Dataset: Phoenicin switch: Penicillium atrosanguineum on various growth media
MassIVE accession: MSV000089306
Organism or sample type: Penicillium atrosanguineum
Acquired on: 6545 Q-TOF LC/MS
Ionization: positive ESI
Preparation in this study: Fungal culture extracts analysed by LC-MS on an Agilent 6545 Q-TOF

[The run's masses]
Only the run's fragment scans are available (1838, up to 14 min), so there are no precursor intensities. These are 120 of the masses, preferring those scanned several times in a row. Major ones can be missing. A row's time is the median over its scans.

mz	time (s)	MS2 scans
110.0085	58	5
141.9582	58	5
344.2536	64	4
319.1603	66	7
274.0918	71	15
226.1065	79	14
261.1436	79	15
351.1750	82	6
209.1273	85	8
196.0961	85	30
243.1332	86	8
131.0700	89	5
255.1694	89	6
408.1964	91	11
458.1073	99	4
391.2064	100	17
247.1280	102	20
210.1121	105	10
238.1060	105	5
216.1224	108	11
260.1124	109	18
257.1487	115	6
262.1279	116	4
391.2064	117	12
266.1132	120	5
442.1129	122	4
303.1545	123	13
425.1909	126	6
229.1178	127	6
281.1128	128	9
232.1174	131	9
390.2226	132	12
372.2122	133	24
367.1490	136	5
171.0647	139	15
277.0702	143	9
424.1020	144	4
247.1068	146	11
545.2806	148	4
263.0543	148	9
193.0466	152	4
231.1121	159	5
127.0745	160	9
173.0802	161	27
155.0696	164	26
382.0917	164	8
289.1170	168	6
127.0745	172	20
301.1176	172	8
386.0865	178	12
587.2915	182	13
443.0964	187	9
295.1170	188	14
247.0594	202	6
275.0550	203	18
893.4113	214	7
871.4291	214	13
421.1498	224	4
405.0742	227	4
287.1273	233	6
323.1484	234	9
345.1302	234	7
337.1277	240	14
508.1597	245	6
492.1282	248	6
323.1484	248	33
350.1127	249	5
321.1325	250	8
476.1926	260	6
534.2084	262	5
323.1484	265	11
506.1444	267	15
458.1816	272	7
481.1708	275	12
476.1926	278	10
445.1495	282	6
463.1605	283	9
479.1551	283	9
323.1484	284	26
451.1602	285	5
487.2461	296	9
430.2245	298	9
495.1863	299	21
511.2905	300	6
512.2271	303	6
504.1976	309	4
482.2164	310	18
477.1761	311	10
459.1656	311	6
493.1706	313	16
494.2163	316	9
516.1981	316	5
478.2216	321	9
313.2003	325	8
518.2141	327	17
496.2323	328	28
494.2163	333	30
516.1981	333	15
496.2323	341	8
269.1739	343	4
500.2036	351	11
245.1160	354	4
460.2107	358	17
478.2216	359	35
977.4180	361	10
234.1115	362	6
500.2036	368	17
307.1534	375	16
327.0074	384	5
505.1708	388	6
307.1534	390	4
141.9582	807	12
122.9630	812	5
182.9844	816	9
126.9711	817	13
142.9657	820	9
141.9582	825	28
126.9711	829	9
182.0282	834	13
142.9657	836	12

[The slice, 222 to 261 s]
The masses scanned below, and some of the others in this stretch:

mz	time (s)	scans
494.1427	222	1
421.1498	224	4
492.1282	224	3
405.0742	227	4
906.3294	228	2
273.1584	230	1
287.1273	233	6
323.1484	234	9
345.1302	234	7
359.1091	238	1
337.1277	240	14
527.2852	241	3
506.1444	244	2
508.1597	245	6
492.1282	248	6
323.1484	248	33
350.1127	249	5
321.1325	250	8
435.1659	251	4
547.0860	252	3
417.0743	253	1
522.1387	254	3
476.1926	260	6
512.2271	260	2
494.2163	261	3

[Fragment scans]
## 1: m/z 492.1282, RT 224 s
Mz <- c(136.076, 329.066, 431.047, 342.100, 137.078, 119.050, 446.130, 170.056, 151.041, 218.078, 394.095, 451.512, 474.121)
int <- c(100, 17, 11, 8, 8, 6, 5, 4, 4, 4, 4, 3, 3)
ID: Best formula C18H19FN9O5P as [M+H]+; not identified further.
Annotated peaks: 119.050 = C5H8FO2+

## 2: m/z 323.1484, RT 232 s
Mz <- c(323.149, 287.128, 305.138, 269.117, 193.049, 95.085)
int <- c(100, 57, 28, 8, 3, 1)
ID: Likely formula C17H22O6 ([M+H]+, ion C17H23O6+). Confidence 0.87.
Annotated peaks: 323.149 = C17H23O6+ precursor | 305.138 = C17H21O5+ | 287.128 = C17H19O4+ | 269.117 = C17H17O3+ | 193.049 = C10H9O4+

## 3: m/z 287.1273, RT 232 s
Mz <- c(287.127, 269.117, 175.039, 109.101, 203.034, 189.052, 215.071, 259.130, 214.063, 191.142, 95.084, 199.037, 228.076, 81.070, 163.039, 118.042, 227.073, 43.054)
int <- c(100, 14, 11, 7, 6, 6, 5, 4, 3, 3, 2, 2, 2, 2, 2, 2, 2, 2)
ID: Composition C17H19O4+; not identified further. Confidence 0.95.
Annotated peaks: 287.127 = C17H19O4+ precursor | 269.117 = C17H17O3+ | 215.071 = C13H11O3+ | 214.063 = C13H10O3+• | 203.034 = C11H7O4+ | 175.039 = C10H7O3+ | 163.039 = C9H7O3+ | 118.042 = C8H6O+• | 109.101 = C8H13+ | 81.070 = C6H9+ | 43.054 = C3H7+

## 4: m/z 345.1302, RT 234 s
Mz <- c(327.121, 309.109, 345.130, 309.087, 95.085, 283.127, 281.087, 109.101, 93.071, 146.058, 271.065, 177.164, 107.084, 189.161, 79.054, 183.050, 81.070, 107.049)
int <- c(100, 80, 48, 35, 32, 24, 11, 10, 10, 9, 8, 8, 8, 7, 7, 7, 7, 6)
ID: Appears at about the same time as scan 2, and together they fit one molecule, C17H22O6, as [M+H]+ there and [M+Na]+ here. The ion is then C17H22NaO6+.
Annotated peaks: 345.130 = C17H22NaO6+ precursor | 327.121 = C17H20NaO5+ | 177.164 = C13H21+ | 109.101 = C8H13+ | 107.049 = C7H7O+ | 95.085 = C7H11+ | 93.071 = C7H9+ | 81.070 = C6H9+ | 79.054 = C6H7+

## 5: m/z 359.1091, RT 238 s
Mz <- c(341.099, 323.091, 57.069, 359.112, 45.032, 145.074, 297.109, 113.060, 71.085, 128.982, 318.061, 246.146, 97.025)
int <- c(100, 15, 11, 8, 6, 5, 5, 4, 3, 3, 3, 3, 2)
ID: Ion formula probably C17H20NaO7+. Confidence 0.54.
Annotated peaks: 359.112 = C17H20NaO7+ precursor | 341.099 = C17H18NaO6+ | 297.109 = C16H18NaO4+ | 113.060 = C6H9O2+ | 57.069 = C4H9+ | 45.032 = C2H5O+

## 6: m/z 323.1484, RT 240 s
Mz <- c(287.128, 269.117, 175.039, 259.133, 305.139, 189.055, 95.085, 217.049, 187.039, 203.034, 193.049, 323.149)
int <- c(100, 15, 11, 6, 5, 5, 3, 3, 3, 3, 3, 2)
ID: Likely formula C17H22O6 ([M+H]+, ion C17H23O6+). Confidence 0.93.
Annotated peaks: 323.149 = C17H23O6+ precursor | 305.139 = C17H21O5+ | 287.128 = C17H19O4+ | 269.117 = C17H17O3+ | 259.133 = C16H19O3+ | 189.055 = C11H9O3+ | 175.039 = C10H7O3+

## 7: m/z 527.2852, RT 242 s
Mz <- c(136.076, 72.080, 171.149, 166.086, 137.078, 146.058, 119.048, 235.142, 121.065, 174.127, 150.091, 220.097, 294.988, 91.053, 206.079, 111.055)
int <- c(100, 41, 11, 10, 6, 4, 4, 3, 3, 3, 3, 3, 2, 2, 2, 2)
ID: Composition C28H39N4O6+; not identified further. Confidence 1.00.
Annotated peaks: 171.149 = C9H19N2O+ | 166.086 = C9H12NO2+ | 136.076 = C8H10NO+ | 72.080 = C4H10N+

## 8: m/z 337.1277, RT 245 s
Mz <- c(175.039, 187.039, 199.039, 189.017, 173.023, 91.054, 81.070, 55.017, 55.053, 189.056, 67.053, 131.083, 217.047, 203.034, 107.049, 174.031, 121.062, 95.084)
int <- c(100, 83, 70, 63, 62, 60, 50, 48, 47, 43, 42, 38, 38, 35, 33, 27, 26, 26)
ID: Likely formula C17H20O7 ([M+H]+, ion C17H21O7+). Confidence 0.91.
Annotated peaks: 203.034 = C11H7O4+ | 187.039 = C11H7O3+ | 175.039 = C10H7O3+ | 174.031 = C10H6O3+• | 107.049 = C7H7O+ | 91.054 = C7H7+ | 81.070 = C6H9+ | 67.053 = C5H7+ | 55.053 = C4H7+ | 55.017 = C3H3O+

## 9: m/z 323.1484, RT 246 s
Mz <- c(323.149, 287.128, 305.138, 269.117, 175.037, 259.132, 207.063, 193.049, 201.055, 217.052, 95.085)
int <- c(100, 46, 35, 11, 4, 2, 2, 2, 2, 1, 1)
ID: Likely formula C17H22O6 ([M+H]+, ion C17H23O6+). Confidence 0.87.
Annotated peaks: 323.149 = C17H23O6+ precursor | 305.138 = C17H21O5+ | 287.128 = C17H19O4+ | 269.117 = C17H17O3+ | 259.132 = C16H19O3+

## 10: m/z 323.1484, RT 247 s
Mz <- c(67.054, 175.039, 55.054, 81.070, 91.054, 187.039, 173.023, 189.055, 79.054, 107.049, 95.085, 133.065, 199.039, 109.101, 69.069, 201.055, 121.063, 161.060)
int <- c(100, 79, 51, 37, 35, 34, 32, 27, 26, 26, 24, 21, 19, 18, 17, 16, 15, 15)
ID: Likely metal adduct ion. Confidence 0.61.

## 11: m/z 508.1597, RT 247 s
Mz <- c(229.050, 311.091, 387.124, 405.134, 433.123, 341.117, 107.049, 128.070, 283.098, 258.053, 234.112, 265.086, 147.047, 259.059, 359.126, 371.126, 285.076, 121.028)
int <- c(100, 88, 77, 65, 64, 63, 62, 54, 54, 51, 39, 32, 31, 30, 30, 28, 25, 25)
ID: Ion formula probably C27H26NO9+. Confidence 0.54.
Annotated peaks: 405.134 = C24H21O6+ | 387.124 = C24H19O5+ | 371.126 = C24H19O4+ | 359.126 = C23H19O4+ | 341.117 = C23H17O3+ | 311.091 = C18H15O5+ | 285.076 = C16H13O5+ | 265.086 = C17H13O3+ | 259.059 = C14H11O5+ | 258.053 = C14H10O5+• | 234.112 = C13H16NO3+ | 229.050 = C13H9O4+ | 128.070 = C6H10NO2+ | 121.028 = C7H5O2+ | 107.049 = C7H7O+

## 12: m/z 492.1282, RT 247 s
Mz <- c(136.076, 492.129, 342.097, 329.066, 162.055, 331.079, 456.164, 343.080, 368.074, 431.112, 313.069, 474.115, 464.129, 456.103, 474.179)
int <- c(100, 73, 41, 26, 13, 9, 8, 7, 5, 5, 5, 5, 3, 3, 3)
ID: By mass alone: 136.076 C8H10NO+. Commonly read as 136.076 (tyrosine immonium), though other structures fit. Tentative formulas, best first: C19H27NO12P+, score 0.13. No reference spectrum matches.

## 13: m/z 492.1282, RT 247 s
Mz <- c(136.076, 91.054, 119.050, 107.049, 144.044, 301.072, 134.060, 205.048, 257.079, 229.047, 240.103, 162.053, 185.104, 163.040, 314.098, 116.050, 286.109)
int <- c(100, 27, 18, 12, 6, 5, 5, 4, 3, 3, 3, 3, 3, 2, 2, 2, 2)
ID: Ion formula probably C26H22NO9+. Confidence 0.54.
Annotated peaks: 301.072 = C16H13O6+ | 144.044 = C9H6NO+ | 136.076 = C8H10NO+ | 134.060 = C8H8NO+ | 119.050 = C8H7O+ | 107.049 = C7H7O+ | 91.054 = C7H7+

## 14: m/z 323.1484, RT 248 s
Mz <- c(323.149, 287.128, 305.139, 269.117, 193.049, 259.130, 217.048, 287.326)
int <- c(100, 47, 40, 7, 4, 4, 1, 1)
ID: Likely formula C17H22O6 ([M+H]+, ion C17H23O6+). Confidence 0.87.
Annotated peaks: 323.149 = C17H23O6+ precursor | 305.139 = C17H21O5+ | 287.128 = C17H19O4+ | 269.117 = C17H17O3+ | 193.049 = C10H9O4+

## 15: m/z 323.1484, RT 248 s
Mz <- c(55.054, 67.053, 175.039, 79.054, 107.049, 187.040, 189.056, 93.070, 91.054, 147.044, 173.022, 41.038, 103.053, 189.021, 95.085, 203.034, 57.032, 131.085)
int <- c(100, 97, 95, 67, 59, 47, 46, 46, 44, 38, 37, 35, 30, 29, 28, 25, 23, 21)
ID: Likely metal adduct ion. Confidence 0.61.

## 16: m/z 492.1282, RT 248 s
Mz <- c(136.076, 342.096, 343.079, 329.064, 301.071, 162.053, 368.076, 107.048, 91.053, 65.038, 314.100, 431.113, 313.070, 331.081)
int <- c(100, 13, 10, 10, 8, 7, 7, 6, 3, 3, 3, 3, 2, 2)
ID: Tentative formulas, best first: C26H22NO9+, score 0.22. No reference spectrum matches.

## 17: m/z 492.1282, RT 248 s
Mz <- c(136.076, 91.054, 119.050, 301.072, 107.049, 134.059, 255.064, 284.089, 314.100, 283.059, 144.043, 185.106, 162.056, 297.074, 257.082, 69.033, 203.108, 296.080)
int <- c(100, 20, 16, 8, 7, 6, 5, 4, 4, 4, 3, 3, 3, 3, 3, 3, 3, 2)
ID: Ion formula probably C26H22NO9+. Confidence 0.54.
Annotated peaks: 301.072 = C16H13O6+ | 255.064 = C15H11O4+ | 136.076 = C8H10NO+ | 134.059 = C8H8NO+ | 119.050 = C8H7O+ | 107.049 = C7H7O+ | 91.054 = C7H7+

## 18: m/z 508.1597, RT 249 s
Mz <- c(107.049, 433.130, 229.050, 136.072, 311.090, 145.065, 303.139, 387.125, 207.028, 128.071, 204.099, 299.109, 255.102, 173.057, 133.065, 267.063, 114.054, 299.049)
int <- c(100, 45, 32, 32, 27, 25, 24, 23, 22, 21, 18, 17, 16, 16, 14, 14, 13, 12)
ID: Neutral losses: C2H5NO2 to 433.130. By mass alone: 128.071 C6H10NO2+, 114.054 C5H8NO2+. No formula scored well. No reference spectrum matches.

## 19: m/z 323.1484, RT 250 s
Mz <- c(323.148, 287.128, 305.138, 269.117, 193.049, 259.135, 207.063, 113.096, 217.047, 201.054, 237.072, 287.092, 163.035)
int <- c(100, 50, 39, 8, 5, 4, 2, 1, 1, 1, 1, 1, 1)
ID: Likely formula C17H22O6 ([M+H]+, ion C17H23O6+). Confidence 0.87.
Annotated peaks: 323.148 = C17H23O6+ precursor | 305.138 = C17H21O5+ | 287.128 = C17H19O4+ | 269.117 = C17H17O3+ | 193.049 = C10H9O4+

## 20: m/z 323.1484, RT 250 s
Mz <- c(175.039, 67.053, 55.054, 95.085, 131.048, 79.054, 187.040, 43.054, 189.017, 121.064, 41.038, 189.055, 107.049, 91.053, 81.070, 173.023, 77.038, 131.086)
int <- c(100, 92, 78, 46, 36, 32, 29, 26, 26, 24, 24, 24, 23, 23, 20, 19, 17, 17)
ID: Likely metal adduct ion. Confidence 0.61.

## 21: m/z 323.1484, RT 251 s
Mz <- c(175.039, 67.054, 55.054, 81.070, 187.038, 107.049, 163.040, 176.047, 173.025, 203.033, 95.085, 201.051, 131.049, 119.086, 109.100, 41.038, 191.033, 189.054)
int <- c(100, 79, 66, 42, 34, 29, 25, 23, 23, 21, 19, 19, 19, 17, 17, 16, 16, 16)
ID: Likely metal adduct ion. Confidence 0.61.

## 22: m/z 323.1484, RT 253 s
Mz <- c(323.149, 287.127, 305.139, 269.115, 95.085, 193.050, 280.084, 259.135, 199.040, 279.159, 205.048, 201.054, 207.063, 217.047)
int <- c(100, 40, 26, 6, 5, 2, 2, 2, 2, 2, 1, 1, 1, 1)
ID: Likely formula C17H22O6 ([M+H]+, ion C17H23O6+). Confidence 0.87.
Annotated peaks: 323.149 = C17H23O6+ precursor | 305.139 = C17H21O5+ | 287.127 = C17H19O4+ | 279.159 = C16H23O4+ | 193.050 = C10H9O4+ | 95.085 = C7H11+

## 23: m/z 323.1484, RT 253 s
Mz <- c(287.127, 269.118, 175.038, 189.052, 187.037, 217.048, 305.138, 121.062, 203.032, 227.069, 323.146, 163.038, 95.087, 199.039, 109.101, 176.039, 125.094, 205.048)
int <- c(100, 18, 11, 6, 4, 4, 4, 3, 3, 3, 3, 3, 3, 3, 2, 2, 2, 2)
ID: Likely formula C17H22O6 ([M+H]+, ion C17H23O6+). Confidence 0.91.
Annotated peaks: 323.146 = C17H23O6+ precursor | 287.127 = C17H19O4+ | 269.118 = C17H17O3+ | 175.038 = C10H7O3+

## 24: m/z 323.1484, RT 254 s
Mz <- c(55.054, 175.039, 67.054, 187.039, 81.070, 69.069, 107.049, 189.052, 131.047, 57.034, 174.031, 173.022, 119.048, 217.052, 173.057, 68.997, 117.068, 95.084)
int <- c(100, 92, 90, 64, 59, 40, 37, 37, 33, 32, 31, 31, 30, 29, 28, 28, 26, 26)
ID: Likely metal adduct ion. Confidence 0.61.

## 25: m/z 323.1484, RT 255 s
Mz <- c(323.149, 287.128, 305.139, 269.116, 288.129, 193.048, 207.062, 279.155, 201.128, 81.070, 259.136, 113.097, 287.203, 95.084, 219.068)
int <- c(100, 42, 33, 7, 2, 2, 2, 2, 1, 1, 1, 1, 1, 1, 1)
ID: Likely formula C17H22O6 ([M+H]+, ion C17H23O6+). Confidence 0.87.
Annotated peaks: 323.149 = C17H23O6+ precursor | 305.139 = C17H21O5+ | 287.128 = C17H19O4+ | 269.116 = C17H17O3+

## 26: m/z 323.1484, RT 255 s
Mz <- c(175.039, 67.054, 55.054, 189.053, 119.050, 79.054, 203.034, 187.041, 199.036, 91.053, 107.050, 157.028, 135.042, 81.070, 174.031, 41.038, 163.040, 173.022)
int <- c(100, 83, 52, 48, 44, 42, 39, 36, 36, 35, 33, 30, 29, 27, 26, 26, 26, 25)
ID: Likely metal adduct ion. Confidence 0.61.

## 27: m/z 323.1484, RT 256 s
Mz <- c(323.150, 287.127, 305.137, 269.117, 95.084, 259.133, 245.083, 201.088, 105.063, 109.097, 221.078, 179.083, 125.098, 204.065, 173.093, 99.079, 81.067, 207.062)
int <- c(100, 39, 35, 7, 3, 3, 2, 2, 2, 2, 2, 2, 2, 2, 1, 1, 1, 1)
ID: Likely formula C17H22O6 ([M+H]+, ion C17H23O6+). Confidence 0.85.
Annotated peaks: 323.150 = C17H23O6+ precursor | 305.137 = C17H21O5+ | 287.127 = C17H19O4+ | 269.117 = C17H17O3+ | 259.133 = C16H19O3+ | 95.084 = C7H11+

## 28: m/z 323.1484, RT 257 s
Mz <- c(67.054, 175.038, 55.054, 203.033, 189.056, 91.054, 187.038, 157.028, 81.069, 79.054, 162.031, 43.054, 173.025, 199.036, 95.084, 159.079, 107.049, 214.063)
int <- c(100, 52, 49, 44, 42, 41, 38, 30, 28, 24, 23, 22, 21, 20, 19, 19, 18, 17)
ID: Likely metal adduct ion. Confidence 0.61.

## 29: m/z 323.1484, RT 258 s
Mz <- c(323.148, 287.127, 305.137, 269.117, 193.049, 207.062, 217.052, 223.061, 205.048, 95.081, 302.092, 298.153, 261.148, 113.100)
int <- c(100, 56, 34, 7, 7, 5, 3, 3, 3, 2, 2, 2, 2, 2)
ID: Likely formula C17H22O6 ([M+H]+, ion C17H23O6+). Confidence 0.86.
Annotated peaks: 323.148 = C17H23O6+ precursor | 305.137 = C17H21O5+ | 287.127 = C17H19O4+ | 269.117 = C17H17O3+ | 223.061 = C11H11O5+ | 205.048 = C11H9O4+ | 193.049 = C10H9O4+

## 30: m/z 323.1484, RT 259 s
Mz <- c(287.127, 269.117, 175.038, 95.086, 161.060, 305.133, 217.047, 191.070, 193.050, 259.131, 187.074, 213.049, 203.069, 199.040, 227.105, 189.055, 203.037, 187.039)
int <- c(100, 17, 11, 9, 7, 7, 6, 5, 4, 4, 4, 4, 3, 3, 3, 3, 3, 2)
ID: Likely formula C17H22O6 ([M+H]+, ion C17H23O6+). Confidence 0.91.
Annotated peaks: 287.127 = C17H19O4+ | 269.117 = C17H17O3+ | 191.070 = C11H11O3+ | 175.038 = C10H7O3+ | 161.060 = C10H9O2+ | 95.086 = C7H11+

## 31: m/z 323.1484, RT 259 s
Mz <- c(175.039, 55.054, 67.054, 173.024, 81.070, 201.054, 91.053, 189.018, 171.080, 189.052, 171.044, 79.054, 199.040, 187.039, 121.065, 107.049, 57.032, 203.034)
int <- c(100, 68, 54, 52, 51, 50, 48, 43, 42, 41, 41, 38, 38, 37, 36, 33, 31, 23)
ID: Likely metal adduct ion. Confidence 0.61.

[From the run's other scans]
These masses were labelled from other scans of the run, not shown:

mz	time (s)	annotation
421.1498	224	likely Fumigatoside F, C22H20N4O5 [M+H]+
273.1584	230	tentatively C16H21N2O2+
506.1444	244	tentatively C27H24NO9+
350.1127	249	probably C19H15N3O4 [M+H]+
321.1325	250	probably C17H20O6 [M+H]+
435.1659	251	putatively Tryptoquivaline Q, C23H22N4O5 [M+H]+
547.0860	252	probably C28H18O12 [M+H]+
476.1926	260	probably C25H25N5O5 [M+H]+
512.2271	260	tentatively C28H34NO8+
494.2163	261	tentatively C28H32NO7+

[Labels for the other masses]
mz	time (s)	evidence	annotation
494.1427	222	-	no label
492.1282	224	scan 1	probably C18H19FN9O5P [M+H]+
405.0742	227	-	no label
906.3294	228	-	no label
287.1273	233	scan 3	C17H19O4+
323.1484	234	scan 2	probably C17H22O6 [M+H]+
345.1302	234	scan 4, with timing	probably [M+Na]+ of the molecule that gives 323.1484 (C17H22O6)
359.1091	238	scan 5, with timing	probably [M+Na]+ of the molecule that gives 337.1277 (C17H20O7)
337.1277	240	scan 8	probably C17H20O7 [M+H]+
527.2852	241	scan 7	C28H39N4O6+
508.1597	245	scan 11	tentatively C27H26NO9+
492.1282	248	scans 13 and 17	tentatively C26H22NO9+
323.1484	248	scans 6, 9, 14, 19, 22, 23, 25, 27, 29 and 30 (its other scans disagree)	probably C17H22O6 [M+H]+
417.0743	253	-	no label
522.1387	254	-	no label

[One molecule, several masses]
- At 234 s, 2 masses probably come from one molecule, C17H22O6: 323.1484 [M+H]+ and 345.1302 [M+Na]+.
- At 240 s, 2 masses probably come from one molecule, C17H20O7: 337.1277 [M+H]+ and 359.1091 [M+Na]+.